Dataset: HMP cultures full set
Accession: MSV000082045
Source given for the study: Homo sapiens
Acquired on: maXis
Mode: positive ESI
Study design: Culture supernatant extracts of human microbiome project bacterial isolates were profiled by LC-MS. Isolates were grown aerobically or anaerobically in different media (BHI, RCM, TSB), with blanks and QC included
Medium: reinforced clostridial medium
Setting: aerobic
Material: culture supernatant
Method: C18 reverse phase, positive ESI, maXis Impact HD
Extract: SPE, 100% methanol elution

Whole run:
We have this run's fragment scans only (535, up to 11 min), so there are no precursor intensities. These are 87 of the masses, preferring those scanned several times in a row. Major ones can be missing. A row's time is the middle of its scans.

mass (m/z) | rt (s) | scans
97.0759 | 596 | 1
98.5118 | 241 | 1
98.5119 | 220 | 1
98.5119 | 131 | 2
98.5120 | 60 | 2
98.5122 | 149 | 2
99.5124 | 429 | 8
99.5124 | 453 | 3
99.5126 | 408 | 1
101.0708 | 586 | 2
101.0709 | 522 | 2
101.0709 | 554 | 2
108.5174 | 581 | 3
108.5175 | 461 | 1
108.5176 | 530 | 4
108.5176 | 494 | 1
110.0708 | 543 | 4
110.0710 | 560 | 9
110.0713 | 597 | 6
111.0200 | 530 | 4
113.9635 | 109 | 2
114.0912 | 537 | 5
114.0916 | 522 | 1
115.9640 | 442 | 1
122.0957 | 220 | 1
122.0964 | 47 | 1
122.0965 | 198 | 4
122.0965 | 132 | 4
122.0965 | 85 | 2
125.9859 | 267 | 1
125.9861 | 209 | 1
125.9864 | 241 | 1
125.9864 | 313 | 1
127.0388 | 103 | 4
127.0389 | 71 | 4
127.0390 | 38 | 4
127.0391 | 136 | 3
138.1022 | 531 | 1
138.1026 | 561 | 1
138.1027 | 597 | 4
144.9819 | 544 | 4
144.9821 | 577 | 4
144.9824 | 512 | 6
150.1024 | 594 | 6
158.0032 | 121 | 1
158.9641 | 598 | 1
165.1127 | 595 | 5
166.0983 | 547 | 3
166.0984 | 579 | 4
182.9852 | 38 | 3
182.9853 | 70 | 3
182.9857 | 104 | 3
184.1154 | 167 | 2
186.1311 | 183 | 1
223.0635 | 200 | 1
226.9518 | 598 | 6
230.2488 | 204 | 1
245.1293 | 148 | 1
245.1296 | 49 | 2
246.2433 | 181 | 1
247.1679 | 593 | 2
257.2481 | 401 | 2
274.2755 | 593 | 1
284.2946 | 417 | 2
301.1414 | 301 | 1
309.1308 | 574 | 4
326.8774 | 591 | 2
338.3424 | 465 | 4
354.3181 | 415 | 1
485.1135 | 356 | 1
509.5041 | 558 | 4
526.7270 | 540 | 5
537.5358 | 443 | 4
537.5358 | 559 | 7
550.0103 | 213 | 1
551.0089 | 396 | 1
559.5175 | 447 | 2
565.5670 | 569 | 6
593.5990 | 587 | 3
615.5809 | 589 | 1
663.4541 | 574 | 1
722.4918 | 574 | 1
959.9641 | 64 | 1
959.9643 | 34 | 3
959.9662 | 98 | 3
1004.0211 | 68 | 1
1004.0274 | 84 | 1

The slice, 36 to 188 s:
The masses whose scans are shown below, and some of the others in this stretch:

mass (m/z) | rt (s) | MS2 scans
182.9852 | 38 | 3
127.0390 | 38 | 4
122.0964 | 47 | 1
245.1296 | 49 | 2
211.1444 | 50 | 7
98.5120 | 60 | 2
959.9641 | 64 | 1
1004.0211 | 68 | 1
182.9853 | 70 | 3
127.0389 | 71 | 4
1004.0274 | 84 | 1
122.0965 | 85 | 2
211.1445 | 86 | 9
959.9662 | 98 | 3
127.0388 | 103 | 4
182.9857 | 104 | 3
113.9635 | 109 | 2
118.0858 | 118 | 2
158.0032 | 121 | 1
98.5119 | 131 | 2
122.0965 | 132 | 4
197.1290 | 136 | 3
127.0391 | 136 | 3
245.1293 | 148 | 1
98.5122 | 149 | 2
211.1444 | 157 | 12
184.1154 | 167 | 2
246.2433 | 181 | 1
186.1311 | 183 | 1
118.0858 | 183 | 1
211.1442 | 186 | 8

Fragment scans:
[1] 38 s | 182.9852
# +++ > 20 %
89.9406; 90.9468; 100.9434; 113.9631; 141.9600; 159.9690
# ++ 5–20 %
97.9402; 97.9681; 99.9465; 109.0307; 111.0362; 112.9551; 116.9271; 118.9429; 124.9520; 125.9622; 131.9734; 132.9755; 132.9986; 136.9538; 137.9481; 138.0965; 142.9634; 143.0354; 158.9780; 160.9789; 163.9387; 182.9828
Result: Reads as inorganic or metal-containing ion. A better scan would help confirm this.

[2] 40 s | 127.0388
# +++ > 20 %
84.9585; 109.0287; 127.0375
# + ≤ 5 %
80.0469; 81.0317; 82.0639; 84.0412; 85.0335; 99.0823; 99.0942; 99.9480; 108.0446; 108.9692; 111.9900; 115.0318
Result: The ion is C6H7O3+.

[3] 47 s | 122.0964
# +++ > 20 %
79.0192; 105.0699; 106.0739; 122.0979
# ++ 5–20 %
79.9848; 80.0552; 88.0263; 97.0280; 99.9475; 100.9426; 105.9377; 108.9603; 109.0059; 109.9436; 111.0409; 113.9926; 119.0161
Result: The ion is C8H12N+.

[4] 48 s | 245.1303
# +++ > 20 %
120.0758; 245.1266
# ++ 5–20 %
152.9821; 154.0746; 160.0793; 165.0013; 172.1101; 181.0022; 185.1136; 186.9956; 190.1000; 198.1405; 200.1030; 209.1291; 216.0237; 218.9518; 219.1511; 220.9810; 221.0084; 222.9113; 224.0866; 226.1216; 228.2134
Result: The ion is C14H17N2O2+. A better scan would help confirm this.

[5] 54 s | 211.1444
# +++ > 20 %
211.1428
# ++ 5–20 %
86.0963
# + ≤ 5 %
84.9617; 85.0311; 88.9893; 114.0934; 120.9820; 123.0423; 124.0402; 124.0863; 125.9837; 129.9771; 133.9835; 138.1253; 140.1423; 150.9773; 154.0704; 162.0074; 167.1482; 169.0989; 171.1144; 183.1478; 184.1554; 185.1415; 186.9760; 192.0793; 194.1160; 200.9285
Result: Ion C11H19N2O2+, likely [M+H]+ of C11H18N2O2; structure open.

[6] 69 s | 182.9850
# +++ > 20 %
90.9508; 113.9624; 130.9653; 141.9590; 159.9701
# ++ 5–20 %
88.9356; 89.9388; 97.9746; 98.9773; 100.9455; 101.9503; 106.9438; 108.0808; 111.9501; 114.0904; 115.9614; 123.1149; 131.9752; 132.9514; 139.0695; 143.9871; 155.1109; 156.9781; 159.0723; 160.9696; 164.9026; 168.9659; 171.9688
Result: Reads as inorganic or metal-containing ion. A better scan would help confirm this.

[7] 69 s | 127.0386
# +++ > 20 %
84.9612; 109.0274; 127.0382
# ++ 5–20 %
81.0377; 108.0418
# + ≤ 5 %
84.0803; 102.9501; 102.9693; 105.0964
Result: The ion is C6H7O3+.

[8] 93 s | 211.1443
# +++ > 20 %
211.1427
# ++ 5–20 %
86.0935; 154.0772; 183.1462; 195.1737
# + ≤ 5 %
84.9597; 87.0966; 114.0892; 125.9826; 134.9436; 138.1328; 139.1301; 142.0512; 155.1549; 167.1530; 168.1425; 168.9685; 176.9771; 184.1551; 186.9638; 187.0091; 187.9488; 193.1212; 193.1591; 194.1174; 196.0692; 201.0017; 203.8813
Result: Tentative composition C11H19N2O2+.

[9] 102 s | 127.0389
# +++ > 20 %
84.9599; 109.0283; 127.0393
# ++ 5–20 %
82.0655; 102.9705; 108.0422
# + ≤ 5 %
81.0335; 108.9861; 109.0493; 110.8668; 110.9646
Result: The ion is C6H7O3+.

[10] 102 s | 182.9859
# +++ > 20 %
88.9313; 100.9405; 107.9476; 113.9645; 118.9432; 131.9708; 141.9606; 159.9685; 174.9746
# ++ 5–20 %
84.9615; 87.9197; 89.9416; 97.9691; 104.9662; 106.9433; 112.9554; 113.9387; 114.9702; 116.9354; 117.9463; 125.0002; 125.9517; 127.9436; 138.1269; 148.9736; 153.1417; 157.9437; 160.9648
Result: Reads as inorganic or metal-containing ion. A better scan would help confirm this.

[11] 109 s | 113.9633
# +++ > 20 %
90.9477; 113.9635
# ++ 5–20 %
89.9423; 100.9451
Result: Reads as iron adduct ion (FeC2H4NO+). A better scan would help confirm this.

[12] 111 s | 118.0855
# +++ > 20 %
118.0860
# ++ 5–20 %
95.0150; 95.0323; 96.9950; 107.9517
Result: Tentative composition C5H12NO2+. A better scan would help confirm this.

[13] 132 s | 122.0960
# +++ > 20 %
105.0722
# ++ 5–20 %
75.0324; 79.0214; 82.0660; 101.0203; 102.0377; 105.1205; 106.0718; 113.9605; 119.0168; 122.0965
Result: The ion is C8H12N+. A better scan would help confirm this.

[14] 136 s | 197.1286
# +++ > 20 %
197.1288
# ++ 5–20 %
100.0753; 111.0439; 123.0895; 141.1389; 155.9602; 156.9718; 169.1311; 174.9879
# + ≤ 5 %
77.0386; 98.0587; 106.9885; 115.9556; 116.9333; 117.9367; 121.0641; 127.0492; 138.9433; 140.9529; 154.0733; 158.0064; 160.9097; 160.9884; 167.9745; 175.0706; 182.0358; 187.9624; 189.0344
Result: Ion C10H17N2O2+, likely [M+H]+ of C10H16N2O2; structure open.

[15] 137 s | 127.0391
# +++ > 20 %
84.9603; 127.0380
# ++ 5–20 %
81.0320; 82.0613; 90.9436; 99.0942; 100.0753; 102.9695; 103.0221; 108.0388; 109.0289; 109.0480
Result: The ion is C6H7O3+.

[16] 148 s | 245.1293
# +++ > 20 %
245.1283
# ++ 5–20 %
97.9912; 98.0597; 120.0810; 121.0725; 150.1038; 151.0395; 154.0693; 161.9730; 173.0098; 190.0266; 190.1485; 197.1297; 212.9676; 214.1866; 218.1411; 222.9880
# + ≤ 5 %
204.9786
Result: Tentative composition C14H17N2O2+. A better scan would help confirm this.

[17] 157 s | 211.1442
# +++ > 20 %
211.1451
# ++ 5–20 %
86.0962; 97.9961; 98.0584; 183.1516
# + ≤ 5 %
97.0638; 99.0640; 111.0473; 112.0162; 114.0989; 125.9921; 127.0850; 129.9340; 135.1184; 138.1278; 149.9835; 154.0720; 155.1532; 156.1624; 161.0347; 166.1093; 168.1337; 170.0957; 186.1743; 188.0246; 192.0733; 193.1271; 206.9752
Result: The ion is C11H19N2O2+.

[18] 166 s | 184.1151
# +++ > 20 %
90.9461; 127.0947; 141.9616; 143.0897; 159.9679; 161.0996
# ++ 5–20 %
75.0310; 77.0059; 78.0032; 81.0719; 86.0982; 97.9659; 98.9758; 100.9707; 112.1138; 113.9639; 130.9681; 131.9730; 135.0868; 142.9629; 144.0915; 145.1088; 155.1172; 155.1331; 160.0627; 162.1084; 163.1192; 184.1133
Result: Tentative composition C10H18NS+. A better scan would help confirm this. Much of the strong signal is not assigned to this ion.

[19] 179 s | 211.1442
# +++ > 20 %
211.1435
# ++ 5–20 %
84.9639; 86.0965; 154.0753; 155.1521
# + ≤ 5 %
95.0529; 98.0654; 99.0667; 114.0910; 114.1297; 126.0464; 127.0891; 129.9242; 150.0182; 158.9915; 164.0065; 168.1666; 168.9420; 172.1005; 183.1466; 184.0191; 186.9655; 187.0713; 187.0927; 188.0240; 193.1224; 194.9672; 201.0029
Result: Ion C11H19N2O2+, likely [M+H]+ of C11H18N2O2; structure open.

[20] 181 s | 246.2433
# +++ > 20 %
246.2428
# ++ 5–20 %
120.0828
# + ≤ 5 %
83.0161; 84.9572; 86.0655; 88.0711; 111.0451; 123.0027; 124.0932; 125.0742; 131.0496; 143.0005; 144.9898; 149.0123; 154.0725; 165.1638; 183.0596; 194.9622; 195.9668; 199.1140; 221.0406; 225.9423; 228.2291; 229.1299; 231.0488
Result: Tentative composition C14H32NO2+.

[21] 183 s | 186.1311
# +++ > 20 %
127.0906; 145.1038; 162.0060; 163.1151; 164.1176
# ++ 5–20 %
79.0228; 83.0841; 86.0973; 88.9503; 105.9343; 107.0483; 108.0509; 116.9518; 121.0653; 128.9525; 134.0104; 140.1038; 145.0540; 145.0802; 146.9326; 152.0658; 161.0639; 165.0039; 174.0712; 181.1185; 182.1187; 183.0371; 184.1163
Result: Small ions: 86.0973 C5H12N+, 83.0841 C6H11+. No confident formula. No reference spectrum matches.

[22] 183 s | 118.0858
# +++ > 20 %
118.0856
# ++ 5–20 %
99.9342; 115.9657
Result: Tentative composition C5H12NO2+. A better scan would help confirm this.

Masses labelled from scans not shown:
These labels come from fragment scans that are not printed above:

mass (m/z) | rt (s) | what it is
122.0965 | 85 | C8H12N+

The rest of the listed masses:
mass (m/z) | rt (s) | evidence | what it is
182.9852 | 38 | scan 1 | probably an inorganic or metal-containing ion
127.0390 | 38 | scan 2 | probably C6H7O3+
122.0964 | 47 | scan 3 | probably C8H12N+
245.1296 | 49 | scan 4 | probably C14H17N2O2+
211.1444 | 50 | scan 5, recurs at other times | probably C11H18N2O2 [M+H]+ (perhaps background, or a peak's tail)
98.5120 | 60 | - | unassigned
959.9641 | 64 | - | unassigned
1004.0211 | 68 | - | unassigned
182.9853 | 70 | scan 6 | probably an inorganic or metal-containing ion
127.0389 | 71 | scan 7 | probably C6H7O3+
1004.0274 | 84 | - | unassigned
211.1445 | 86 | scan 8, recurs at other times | tentatively C11H19N2O2+ (perhaps background, or a peak's tail)
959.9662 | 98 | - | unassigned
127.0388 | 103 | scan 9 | probably C6H7O3+
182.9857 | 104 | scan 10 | probably an inorganic or metal-containing ion
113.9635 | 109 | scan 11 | probably an iron adduct ion
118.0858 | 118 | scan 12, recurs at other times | tentatively C5H12NO2+ (perhaps background, or a peak's tail)
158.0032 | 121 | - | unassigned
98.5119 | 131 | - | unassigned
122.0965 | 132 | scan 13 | probably C8H12N+
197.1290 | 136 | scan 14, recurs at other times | probably C10H16N2O2 [M+H]+ (perhaps background, or a peak's tail)
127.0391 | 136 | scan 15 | probably C6H7O3+
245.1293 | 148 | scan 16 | tentatively C14H17N2O2+
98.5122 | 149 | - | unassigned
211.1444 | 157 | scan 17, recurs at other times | probably C11H19N2O2+ (perhaps background, or a peak's tail)
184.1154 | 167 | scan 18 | tentatively C10H18NS+ (the spectrum may be mixed)
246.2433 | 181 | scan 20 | tentatively C14H32NO2+
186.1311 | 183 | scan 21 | unassigned
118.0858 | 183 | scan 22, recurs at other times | tentatively C5H12NO2+ (perhaps background, or a peak's tail)
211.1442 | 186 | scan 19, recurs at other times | probably C11H18N2O2 [M+H]+ (perhaps background, or a peak's tail)